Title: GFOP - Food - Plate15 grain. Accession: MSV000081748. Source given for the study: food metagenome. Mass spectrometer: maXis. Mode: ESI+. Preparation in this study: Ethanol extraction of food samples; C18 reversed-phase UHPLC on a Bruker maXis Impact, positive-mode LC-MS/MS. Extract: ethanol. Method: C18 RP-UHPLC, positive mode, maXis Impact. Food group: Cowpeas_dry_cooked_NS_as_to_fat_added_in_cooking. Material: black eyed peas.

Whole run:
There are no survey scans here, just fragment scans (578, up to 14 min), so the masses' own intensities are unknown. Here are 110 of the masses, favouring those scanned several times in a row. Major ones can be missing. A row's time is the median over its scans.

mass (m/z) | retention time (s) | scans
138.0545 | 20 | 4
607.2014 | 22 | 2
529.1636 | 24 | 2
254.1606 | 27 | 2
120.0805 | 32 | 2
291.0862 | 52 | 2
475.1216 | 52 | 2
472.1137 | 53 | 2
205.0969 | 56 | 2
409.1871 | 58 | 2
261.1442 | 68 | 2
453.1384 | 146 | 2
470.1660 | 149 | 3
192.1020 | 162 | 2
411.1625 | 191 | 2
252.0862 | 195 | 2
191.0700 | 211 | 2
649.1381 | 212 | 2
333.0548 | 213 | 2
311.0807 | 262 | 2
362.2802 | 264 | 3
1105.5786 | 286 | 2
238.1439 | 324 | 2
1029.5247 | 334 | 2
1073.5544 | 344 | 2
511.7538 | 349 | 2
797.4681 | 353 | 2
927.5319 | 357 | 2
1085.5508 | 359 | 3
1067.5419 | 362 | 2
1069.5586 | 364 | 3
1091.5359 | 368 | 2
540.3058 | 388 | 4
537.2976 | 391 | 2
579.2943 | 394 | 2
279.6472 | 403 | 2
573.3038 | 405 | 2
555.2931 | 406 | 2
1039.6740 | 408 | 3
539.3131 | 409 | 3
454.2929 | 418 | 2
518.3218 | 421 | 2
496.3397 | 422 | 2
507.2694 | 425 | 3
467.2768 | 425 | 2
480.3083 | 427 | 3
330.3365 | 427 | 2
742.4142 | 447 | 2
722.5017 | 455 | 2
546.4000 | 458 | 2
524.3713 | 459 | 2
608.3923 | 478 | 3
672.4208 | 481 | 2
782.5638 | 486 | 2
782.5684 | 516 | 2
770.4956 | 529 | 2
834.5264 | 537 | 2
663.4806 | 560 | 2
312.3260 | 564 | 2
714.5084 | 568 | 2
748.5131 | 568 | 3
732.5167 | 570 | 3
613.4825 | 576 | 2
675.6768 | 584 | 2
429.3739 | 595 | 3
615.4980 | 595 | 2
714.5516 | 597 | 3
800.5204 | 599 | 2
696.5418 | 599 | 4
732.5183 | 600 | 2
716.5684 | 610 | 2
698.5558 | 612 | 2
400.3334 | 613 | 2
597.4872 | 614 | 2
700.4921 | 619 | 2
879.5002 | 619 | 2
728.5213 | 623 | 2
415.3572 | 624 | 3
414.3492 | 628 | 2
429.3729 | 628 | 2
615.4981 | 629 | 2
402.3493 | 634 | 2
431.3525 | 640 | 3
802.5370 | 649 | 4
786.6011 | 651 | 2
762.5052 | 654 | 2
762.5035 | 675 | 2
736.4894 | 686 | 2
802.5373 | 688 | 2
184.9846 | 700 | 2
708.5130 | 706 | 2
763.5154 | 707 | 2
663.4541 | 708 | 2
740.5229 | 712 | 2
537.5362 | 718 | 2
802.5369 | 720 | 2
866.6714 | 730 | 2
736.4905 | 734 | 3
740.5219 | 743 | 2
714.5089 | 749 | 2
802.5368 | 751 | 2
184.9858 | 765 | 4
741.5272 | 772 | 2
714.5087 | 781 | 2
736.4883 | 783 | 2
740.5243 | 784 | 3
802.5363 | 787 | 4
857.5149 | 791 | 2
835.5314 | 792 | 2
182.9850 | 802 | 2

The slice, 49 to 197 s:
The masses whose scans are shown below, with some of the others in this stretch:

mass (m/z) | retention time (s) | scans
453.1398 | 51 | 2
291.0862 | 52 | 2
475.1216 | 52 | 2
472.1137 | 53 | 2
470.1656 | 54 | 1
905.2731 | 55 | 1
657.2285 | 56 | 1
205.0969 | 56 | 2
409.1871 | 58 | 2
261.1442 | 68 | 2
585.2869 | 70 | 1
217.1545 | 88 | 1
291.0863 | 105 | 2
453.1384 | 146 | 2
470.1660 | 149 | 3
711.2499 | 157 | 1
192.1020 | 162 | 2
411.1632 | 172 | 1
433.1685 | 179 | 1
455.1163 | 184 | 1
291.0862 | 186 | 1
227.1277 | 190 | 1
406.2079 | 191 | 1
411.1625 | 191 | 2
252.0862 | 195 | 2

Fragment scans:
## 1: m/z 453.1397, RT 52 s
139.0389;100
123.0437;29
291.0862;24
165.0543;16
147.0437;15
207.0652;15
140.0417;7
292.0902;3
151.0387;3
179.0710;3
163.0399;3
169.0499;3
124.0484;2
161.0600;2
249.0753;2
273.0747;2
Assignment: Tentatively Catechin 7-O-glucopyranoside, OCC1OC(Oc2cc(O)c3c(c2)OC(c2ccc(O)c(O)c2)C(O)C3)C(O)C(O)C1O or a related isomer (C21H24O11, [M+H]+). Likely class: Flavonoids.
Annotated peaks:
m/z 123.0437 C7H7O2+
m/z 139.0389 C7H7O3+
m/z 147.0437 C9H7O2+
m/z 165.0543 C9H9O3+
m/z 207.0652 C11H11O4+
m/z 291.0862 C15H15O6+
Chance of each structure for C21H24O11 [M+H]+:
Catechin 7-O-glucopyranoside, OCC1OC(Oc2cc(O)c3c(c2)OC(c2ccc(O)c(O)c2)C(O)C3)C(O)C(O)C1O, p=0.32
Catechin-5-O-glucoside, OCC1OC(Oc2cc(O)cc3c2CC(O)C(c2ccc(O)c(O)c2)O3)C(O)C(O)C1O, p=0.17
Catechin 4'-O-glucopyranoside, OCC1OC(Oc2ccc(C3Oc4cc(O)cc(O)c4CC3O)cc2O)C(O)C(O)C1O, p=0.07
Catechin 3'-glucoside, OCC1OC(Oc2cc(C3Oc4cc(O)cc(O)c4CC3O)ccc2O)C(O)C(O)C1O, p=0.05
other, p=0.39

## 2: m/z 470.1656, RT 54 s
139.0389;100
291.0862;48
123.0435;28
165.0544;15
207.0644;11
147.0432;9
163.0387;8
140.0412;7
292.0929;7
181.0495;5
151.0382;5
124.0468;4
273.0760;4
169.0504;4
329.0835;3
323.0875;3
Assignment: Comes out with scan 1, and together they fit one molecule, C21H24O11, as [M+H]+ there and [M+NH4]+ here. Tentatively Catechin 7-O-glucopyranoside, OCC1OC(Oc2cc(O)c3c(c2)OC(c2ccc(O)c(O)c2)C(O)C3)C(O)C(O)C1O or a related isomer (C21H24O11, [M+NH4]+). Likely class: Flavonoids.
Annotated peaks:
m/z 123.0435 C7H7O2+
m/z 139.0389 C7H7O3+
m/z 147.0432 C9H7O2+
m/z 151.0382 C8H7O3+
m/z 163.0387 C9H7O3+
m/z 165.0544 C9H9O3+
m/z 181.0495 C9H9O4+
m/z 207.0644 C11H11O4+
m/z 291.0862 C15H15O6+
Chance of each structure for C21H24O11 [M+NH4]+:
Catechin 7-O-glucopyranoside, OCC1OC(Oc2cc(O)c3c(c2)OC(c2ccc(O)c(O)c2)C(O)C3)C(O)C(O)C1O, p=0.22
Catechin 3-O-glucose, OCC1OC(OC2Cc3c(O)cc(O)cc3OC2c2ccc(O)c(O)c2)C(O)C(O)C1O, p=0.11
Catechin-5-O-glucoside, OCC1OC(Oc2cc(O)cc3c2CC(O)C(c2ccc(O)c(O)c2)O3)C(O)C(O)C1O, p=0.10
Catechin 3'-glucoside, OCC1OC(Oc2cc(C3Oc4cc(O)cc(O)c4CC3O)ccc2O)C(O)C(O)C1O, p=0.04
Catechin 4'-O-glucopyranoside, OCC1OC(Oc2ccc(C3Oc4cc(O)cc(O)c4CC3O)cc2O)C(O)C(O)C1O, p=0.04
other, p=0.49

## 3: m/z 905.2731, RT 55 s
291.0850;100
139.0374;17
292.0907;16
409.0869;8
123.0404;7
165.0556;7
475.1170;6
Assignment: Composition C42H49O22+; not identified further.
Annotated peaks:
m/z 291.0850 C15H15O6+
m/z 475.1170 C30H19O6+

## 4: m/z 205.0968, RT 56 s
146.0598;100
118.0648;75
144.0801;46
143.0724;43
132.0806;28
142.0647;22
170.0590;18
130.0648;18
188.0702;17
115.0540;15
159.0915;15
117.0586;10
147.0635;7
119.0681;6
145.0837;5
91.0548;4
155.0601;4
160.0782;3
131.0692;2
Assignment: Neutral formula C11H12N2O2 ([M+H]+); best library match Tryptophan, SMILES NC(Cc1c[nH]c2ccccc12)C(=O)O.
Annotated peaks:
m/z 91.0548 C7H7+
m/z 115.0540 C9H7+ loss of C2H6N2O2
m/z 118.0648 C8H8N+ loss of C3H5NO2
m/z 130.0648 C9H8N+ indolylmethyl (quinolinium)
m/z 132.0806 C9H10N+ loss of C2H3NO2
m/z 142.0647 C10H8N+ loss of CH5NO2
m/z 143.0724 C10H9N+•
m/z 144.0801 C10H10N+ loss of CH3NO2
m/z 146.0598 C9H8NO+ loss of C2H5NO
m/z 159.0915 C10H11N2+ tryptophan immonium
m/z 170.0590 C11H8NO+ loss of H2O + NH3
m/z 188.0702 C11H10NO2+ loss of NH3

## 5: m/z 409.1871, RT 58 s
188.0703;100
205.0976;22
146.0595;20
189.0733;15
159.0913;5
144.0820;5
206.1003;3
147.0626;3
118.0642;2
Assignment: Comes out with scan 4, and the two masses fit one molecule, C11H12N2O2, as [M+H]+ there and [2M+H]+ here. So this ion is probably C22H25N4O4+.
Annotated peaks:
m/z 146.0595 C9H8NO+
m/z 159.0913 C10H11N2+
m/z 188.0703 C11H10NO2+
m/z 205.0976 C11H13N2O2+

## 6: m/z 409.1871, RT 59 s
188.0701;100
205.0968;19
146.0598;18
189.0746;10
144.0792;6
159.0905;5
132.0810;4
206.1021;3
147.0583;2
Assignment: Elutes with scan 4, and the two masses fit one molecule, C11H12N2O2, as [M+H]+ there and [2M+H]+ here. That would make the ion C22H25N4O4+.
Annotated peaks:
m/z 132.0810 C9H10N+
m/z 146.0598 C9H8NO+
m/z 159.0905 C10H11N2+
m/z 188.0701 C11H10NO2+
m/z 205.0968 C11H13N2O2+

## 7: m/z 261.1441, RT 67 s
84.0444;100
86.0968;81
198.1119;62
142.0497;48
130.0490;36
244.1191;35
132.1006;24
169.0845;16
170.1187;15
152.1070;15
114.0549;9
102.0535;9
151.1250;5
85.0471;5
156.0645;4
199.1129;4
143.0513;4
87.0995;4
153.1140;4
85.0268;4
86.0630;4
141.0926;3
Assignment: gamma-Glutamylleucine, CC(C)CC(NC(=O)CCC(N)C(=O)O)C(=O)O or a close isomer (C11H20N2O5, [M+H]+). Likely class: Carboxylic acids and derivatives.
Annotated peaks:
m/z 84.0444 C4H6NO+
m/z 86.0968 C5H12N+
m/z 114.0549 C5H8NO2+
m/z 130.0490 C5H8NO3+
m/z 142.0497 C6H8NO3+
m/z 152.1070 C9H14NO+
m/z 156.0645 C7H10NO3+
m/z 198.1119 C10H16NO3+ loss of CH5NO2
Chance of each structure for C11H20N2O5 [M+H]+:
gamma-Glutamylleucine, CC(C)CC(NC(=O)CCC(N)C(=O)O)C(=O)O, p=0.48
gamma-Glu-Ile, CCC(C)C(NC(=O)CCC(N)C(=O)O)C(=O)O, p=0.05
CC(C)CC(NC(CCC(N)=O)C(=O)O)C(=O)O, p=0.04
Glu-Leu, CC(C)CC(NC(=O)C(N)CCC(=O)O)C(=O)O, p=0.03
other, p=0.40

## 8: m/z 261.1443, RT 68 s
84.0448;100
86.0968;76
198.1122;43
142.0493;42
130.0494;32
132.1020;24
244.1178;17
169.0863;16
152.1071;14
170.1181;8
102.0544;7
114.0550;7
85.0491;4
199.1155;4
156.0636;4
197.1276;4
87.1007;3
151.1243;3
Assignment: [M+H]+ of C11H20N2O5. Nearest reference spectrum gamma-Glutamylleucine, CC(C)CC(NC(=O)CCC(N)C(=O)O)C(=O)O; the fit is partial, so an isomer is as likely.
Annotated peaks:
m/z 84.0448 C4H6NO+
m/z 86.0968 C5H12N+
m/z 114.0550 C5H8NO2+
m/z 130.0494 C5H8NO3+
m/z 132.1020 C6H14NO2+
m/z 142.0493 C6H8NO3+
m/z 152.1071 C9H14NO+
m/z 170.1181 C9H16NO2+ loss of C2H5NO3
m/z 197.1276 C10H17N2O2+ loss of CH2O2 + H2O
m/z 198.1122 C10H16NO3+ loss of CH5NO2

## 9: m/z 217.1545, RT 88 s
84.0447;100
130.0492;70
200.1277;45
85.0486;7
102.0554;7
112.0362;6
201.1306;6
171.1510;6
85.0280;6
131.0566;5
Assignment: Ion C10H21N2O3+, likely [M+H]+ of C10H20N2O3; structure open. Likely class: Carboxylic acids and derivatives.
Annotated peaks:
m/z 84.0447 C4H6NO+
m/z 85.0280 C4H5O2+
m/z 102.0554 C4H8NO2+
m/z 130.0492 C5H8NO3+ loss of C5H13N
m/z 200.1277 C10H18NO3+ loss of NH3
Chance of each structure for C10H20N2O3 [M+H]+:
2-amino-5-oxo-5-(pentylamino)pentanoic acid, CCCCCNC(=O)CCC(N)C(=O)O, p=0.08
pentyl (2S)-2,5-diamino-5-oxopentanoate, CCCCCOC(=O)C(N)CCC(N)=O, p=0.04
5-amino-5-oxo-2-(pentan-2-ylamino)pentanoic acid, CCCC(C)NC(CCC(N)=O)C(=O)O, p=0.04
other, p=0.84

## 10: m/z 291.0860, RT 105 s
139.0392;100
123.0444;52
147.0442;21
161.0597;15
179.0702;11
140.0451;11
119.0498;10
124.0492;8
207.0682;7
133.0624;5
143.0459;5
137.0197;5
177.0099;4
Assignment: epicatechin, C15H14O6, [M+H]+, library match (level 2). SMILES c12c(O)cc(O)cc1OC(c1ccc(O)c(O)c1)C(O)C2 The isomer 3`,4,4`,5,7-Pentahydroxyflavan (Oc1cc(O)c2c(c1)OC(c1ccc(O)c(O)c1)CC2O) fits about as well. Compound class: Phenylpropanoids and polyketides / Flavonoids.
Annotated peaks:
m/z 119.0498 C8H7O+
m/z 123.0444 C7H7O2+
m/z 139.0392 C7H7O3+
m/z 147.0442 C9H7O2+
m/z 161.0597 C10H9O2+
m/z 179.0702 C10H11O3+

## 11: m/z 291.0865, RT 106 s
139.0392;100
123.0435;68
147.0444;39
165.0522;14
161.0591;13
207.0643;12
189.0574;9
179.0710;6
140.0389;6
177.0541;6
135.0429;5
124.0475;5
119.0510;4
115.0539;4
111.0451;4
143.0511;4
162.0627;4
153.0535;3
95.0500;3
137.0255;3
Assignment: [M+H]+ of epicatechin (C15H14O6); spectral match. Oc1cc(O)c2c(c1)OC(c1ccc(O)c(O)c1)C(O)C2 Alternative with the same formula: 3`,4,4`,5,7-Pentahydroxyflavan (Oc1cc(O)c2c(c1)OC(c1ccc(O)c(O)c1)CC2O). Belongs to Phenylpropanoids and polyketides / Flavonoids.
Annotated peaks:
m/z 115.0539 C9H7+
m/z 123.0435 C7H7O2+
m/z 135.0429 C8H7O2+
m/z 139.0392 C7H7O3+
m/z 147.0444 C9H7O2+
m/z 153.0535 C8H9O3+
m/z 161.0591 C10H9O2+
m/z 177.0541 C10H9O3+
m/z 179.0710 C10H11O3+
m/z 207.0643 C11H11O4+ loss of C4H4O2

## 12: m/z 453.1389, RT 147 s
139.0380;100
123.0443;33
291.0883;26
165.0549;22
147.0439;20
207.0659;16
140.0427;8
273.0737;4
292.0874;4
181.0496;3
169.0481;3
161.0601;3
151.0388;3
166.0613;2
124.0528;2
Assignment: Tentatively Catechin 7-O-glucopyranoside, OCC1OC(Oc2cc(O)c3c(c2)OC(c2ccc(O)c(O)c2)C(O)C3)C(O)C(O)C1O or a related isomer (C21H24O11, [M+H]+). Likely class: Flavonoids.
Annotated peaks:
m/z 123.0443 C7H7O2+
m/z 139.0380 C7H7O3+
m/z 147.0439 C9H7O2+
m/z 165.0549 C9H9O3+
m/z 207.0659 C11H11O4+
Chance of each structure for C21H24O11 [M+H]+:
Catechin 7-O-glucopyranoside, OCC1OC(Oc2cc(O)c3c(c2)OC(c2ccc(O)c(O)c2)C(O)C3)C(O)C(O)C1O, p=0.32
Catechin-5-O-glucoside, OCC1OC(Oc2cc(O)cc3c2CC(O)C(c2ccc(O)c(O)c2)O3)C(O)C(O)C1O, p=0.17
Catechin 4'-O-glucopyranoside, OCC1OC(Oc2ccc(C3Oc4cc(O)cc(O)c4CC3O)cc2O)C(O)C(O)C1O, p=0.07
Catechin 3'-glucoside, OCC1OC(Oc2cc(C3Oc4cc(O)cc(O)c4CC3O)ccc2O)C(O)C(O)C1O, p=0.05
other, p=0.39

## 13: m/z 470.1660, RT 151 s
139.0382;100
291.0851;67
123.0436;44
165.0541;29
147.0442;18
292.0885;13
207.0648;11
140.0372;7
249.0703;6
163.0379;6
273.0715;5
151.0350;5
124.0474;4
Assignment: Elutes with scan 12, and together they fit one molecule, C21H24O11, as [M+H]+ there and [M+NH4]+ here. Tentatively Catechin 7-O-glucopyranoside, OCC1OC(Oc2cc(O)c3c(c2)OC(c2ccc(O)c(O)c2)C(O)C3)C(O)C(O)C1O or a related isomer (C21H24O11, [M+NH4]+).
Annotated peaks:
m/z 123.0436 C7H7O2+
m/z 139.0382 C7H7O3+
m/z 147.0442 C9H7O2+
m/z 163.0379 C9H7O3+
m/z 165.0541 C9H9O3+
m/z 207.0648 C11H11O4+
m/z 291.0851 C15H15O6+
Chance of each structure for C21H24O11 [M+NH4]+:
Catechin 7-O-glucopyranoside, OCC1OC(Oc2cc(O)c3c(c2)OC(c2ccc(O)c(O)c2)C(O)C3)C(O)C(O)C1O, p=0.33
Catechin 3-O-glucose, OCC1OC(OC2Cc3c(O)cc(O)cc3OC2c2ccc(O)c(O)c2)C(O)C(O)C1O, p=0.11
Catechin-5-O-glucoside, OCC1OC(Oc2cc(O)cc3c2CC(O)C(c2ccc(O)c(O)c2)O3)C(O)C(O)C1O, p=0.10
Catechin 3'-glucoside, OCC1OC(Oc2cc(C3Oc4cc(O)cc(O)c4CC3O)ccc2O)C(O)C(O)C1O, p=0.04
Catechin 4'-O-glucopyranoside, OCC1OC(Oc2ccc(C3Oc4cc(O)cc(O)c4CC3O)cc2O)C(O)C(O)C1O, p=0.04
other, p=0.38

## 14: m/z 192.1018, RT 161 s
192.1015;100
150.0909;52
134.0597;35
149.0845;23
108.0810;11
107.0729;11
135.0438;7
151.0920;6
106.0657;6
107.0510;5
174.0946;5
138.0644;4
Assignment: Composition C11H14NO2+; not identified further.
Annotated peaks:
m/z 106.0657 C7H8N+ loss of C4H6O2
m/z 107.0729 C7H9N+•
m/z 108.0810 C7H10N+ loss of C4H4O2
m/z 134.0597 C8H8NO+ loss of C3H6O
m/z 135.0438 C8H7O2+ loss of C3H7N
m/z 150.0909 C9H12NO+ loss of C2H2O
m/z 192.1015 C11H14NO2+ (precursor)

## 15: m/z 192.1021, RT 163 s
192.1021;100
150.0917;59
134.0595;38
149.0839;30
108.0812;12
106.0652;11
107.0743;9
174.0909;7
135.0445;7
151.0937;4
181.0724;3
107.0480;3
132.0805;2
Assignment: Composition C11H14NO2+; not identified further. Likely class: Pyridines and derivatives.
Annotated peaks:
m/z 106.0652 C7H8N+ loss of C4H6O2
m/z 107.0480 C7H7O+ loss of C4H7NO
m/z 108.0812 C7H10N+ loss of C4H4O2
m/z 132.0805 C9H10N+ loss of C2H4O2
m/z 134.0595 C8H8NO+ loss of C3H6O
m/z 135.0445 C8H7O2+ loss of C3H7N
m/z 149.0839 C9H11NO+•
m/z 150.0917 C9H12NO+ loss of C2H2O
m/z 174.0909 C11H12NO+ loss of H2O
m/z 192.1021 C11H14NO2+ (precursor)

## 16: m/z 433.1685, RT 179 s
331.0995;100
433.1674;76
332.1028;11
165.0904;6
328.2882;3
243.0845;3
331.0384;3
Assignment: Best ion formula, uncertain: C17H30NaO11+.
Annotated peaks:
m/z 165.0904 C10H13O2+
m/z 331.0995 C12H20NaO9+
m/z 433.1674 C17H30NaO11+ (precursor)

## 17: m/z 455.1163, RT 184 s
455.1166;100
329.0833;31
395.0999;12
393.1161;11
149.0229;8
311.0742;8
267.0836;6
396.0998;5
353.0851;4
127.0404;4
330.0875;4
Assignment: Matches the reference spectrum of Licoagroside B. Formula C18H24O12, ion [M+Na]+, structure Cc1occc(=O)c1OC1OC(COC(=O)CC(C)(O)CC(=O)O)C(O)C(O)C1O. Regioisomers cannot be ruled out by MS2. Compound class: Lipids and lipid-like molecules / Saccharolipids.
Annotated peaks:
m/z 149.0229 C8H5O3+
m/z 267.0836 C11H16NaO6+
m/z 311.0742 C12H16NaO8+
m/z 329.0833 C12H18NaO9+
m/z 393.1161 C17H22NaO9+ loss of CH2O3
m/z 455.1166 C18H24NaO12+ (precursor)

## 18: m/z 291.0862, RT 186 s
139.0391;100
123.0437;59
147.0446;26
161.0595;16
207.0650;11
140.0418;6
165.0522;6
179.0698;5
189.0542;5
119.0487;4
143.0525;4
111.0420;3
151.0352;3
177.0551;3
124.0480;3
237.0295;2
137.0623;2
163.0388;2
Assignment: Putatively epicatechin (C15H14O6, [M+H]+): Oc1cc(O)c2c(c1)OC(c1ccc(O)c(O)c1)C(O)C2 The spectrum does not separate it from 3`,4,4`,5,7-Pentahydroxyflavan (Oc1cc(O)c2c(c1)OC(c1ccc(O)c(O)c1)CC2O). Belongs to Phenylpropanoids and polyketides > Flavonoids.
Annotated peaks:
m/z 119.0487 C8H7O+
m/z 123.0437 C7H7O2+
m/z 139.0391 C7H7O3+
m/z 147.0446 C9H7O2+
m/z 161.0595 C10H9O2+
m/z 163.0388 C9H7O3+
m/z 177.0551 C10H9O3+
m/z 179.0698 C10H11O3+
m/z 189.0542 C11H9O3+
m/z 207.0650 C11H11O4+ loss of C4H4O2

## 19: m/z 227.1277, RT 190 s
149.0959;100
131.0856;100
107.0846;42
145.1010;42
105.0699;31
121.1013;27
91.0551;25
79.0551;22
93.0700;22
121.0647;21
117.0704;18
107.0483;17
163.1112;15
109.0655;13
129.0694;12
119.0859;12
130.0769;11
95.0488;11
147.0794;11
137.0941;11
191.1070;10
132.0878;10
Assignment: [M+H]+ of 12-hydroxyjasmonic acid (C12H18O4); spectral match. O=C(O)CC1CCC(=O)C1CC=CCCO. Class: Fatty Acyls.
Annotated peaks:
m/z 79.0551 C6H7+
m/z 93.0700 C7H9+
m/z 95.0488 C6H7O+
m/z 105.0699 C8H9+
m/z 107.0483 C7H7O+
m/z 107.0846 C8H11+
m/z 109.0655 C7H9O+
m/z 117.0704 C9H9+
m/z 119.0859 C9H11+
m/z 121.0647 C8H9O+
m/z 121.1013 C9H13+
m/z 129.0694 C10H9+
m/z 130.0769 C10H10+•
m/z 131.0856 C10H11+
m/z 145.1010 C11H13+
m/z 147.0794 C10H11O+
m/z 149.0959 C10H13O+ loss of C2H6O3
m/z 163.1112 C11H15O+ loss of CH2O2 + H2O
m/z 191.1070 C12H15O2+ loss of 2 H2O

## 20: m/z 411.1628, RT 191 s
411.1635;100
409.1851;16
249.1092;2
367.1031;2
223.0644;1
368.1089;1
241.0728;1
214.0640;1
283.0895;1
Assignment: Best ion formula, uncertain: C18H28NaO9+. This scan alone may not settle the call.

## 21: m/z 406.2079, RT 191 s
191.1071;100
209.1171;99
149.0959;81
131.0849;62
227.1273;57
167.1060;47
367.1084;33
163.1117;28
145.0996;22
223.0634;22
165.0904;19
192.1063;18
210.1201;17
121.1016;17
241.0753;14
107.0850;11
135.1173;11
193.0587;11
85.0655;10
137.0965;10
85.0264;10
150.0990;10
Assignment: Composition C18H32NO9+; not identified further. Likely class: Fatty Acyls.
Annotated peaks:
m/z 85.0655 C5H9O+
m/z 107.0850 C8H11+
m/z 121.1016 C9H13+
m/z 131.0849 C10H11+
m/z 135.1173 C10H15+
m/z 137.0965 C9H13O+
m/z 149.0959 C10H13O+
m/z 163.1117 C11H15O+
m/z 165.0904 C10H13O2+
m/z 167.1060 C10H15O2+
m/z 191.1071 C12H15O2+
m/z 209.1171 C12H17O3+
m/z 223.0634 C14H9NO2+•
m/z 227.1273 C12H19O4+

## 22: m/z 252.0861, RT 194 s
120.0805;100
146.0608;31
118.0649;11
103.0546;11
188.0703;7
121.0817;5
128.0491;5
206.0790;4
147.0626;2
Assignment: Tentatively n-carboxyacetyl-d-phenylalanine, O=C(O)CC(=O)NC(Cc1ccccc1)C(=O)O (C12H13NO5, [M+H]+).
Annotated peaks:
m/z 103.0546 C8H7+
m/z 118.0649 C8H8N+
m/z 120.0805 C8H10N+
m/z 128.0491 C9H6N+
m/z 146.0608 C9H8NO+
m/z 188.0703 C11H10NO2+ loss of CH2O2 + H2O
Chance of each structure for C12H13NO5 [M+H]+:
n-carboxyacetyl-d-phenylalanine, O=C(O)CC(=O)NC(Cc1ccccc1)C(=O)O, p=0.52
other, p=0.48

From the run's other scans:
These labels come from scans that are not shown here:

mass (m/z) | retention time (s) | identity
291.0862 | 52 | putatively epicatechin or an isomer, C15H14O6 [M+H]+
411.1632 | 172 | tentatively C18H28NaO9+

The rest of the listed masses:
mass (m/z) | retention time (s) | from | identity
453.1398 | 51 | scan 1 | tentatively Catechin 7-O-glucopyranoside or an isomer, C21H24O11 [M+H]+
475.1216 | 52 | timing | probably [M+Na]+ of the molecule that gives 453.1398 (tentatively Catechin 7-O-glucopyranoside or an isomer)
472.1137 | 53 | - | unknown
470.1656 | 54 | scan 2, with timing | probably [M+NH4]+ of the molecule that gives 453.1398 (tentatively Catechin 7-O-glucopyranoside or an isomer)
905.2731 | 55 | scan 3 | C42H49O22+
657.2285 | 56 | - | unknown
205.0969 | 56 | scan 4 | putatively Tryptophan, C11H12N2O2 [M+H]+
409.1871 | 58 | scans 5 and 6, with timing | probably [2M+H]+ of the molecule that gives 205.0969 (putatively Tryptophan)
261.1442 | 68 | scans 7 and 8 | gamma-Glutamylleucine or an isomer, C11H20N2O5 [M+H]+
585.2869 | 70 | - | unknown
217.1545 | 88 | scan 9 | probably C10H20N2O3 [M+H]+
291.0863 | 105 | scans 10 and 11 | putatively epicatechin or an isomer, C15H14O6 [M+H]+
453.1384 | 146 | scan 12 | tentatively Catechin 7-O-glucopyranoside or an isomer, C21H24O11 [M+H]+
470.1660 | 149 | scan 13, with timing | probably [M+NH4]+ of the molecule that gives 453.1384 (tentatively Catechin 7-O-glucopyranoside or an isomer)
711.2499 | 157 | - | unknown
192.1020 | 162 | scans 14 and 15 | C11H14NO2+
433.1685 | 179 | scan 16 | tentatively C17H30NaO11+
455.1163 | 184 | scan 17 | putatively Licoagroside B or an isomer, C18H24O12 [M+Na]+
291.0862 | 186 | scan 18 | putatively epicatechin or an isomer, C15H14O6 [M+H]+
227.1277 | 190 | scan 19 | putatively 12-hydroxyjasmonic acid, C12H18O4 [M+H]+
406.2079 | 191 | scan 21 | C18H32NO9+
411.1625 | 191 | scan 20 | tentatively C18H28NaO9+
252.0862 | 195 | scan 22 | tentatively n-carboxyacetyl-d-phenylalanine, C12H13NO5 [M+H]+

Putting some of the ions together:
- At 51 s, 3 masses probably come from one molecule, tentatively Catechin 7-O-glucopyranoside or an isomer (C21H24O11): 453.1398 [M+H]+, 475.1216 [M+Na]+ and 470.1656 [M+NH4]+.
- At 56 s, 2 masses probably come from one molecule, putatively Tryptophan (C11H12N2O2): 205.0969 [M+H]+ and 409.1871 [2M+H]+.
- At 146 s, 2 masses probably come from one molecule, tentatively Catechin 7-O-glucopyranoside or an isomer (C21H24O11): 453.1384 [M+H]+ and 470.1660 [M+NH4]+.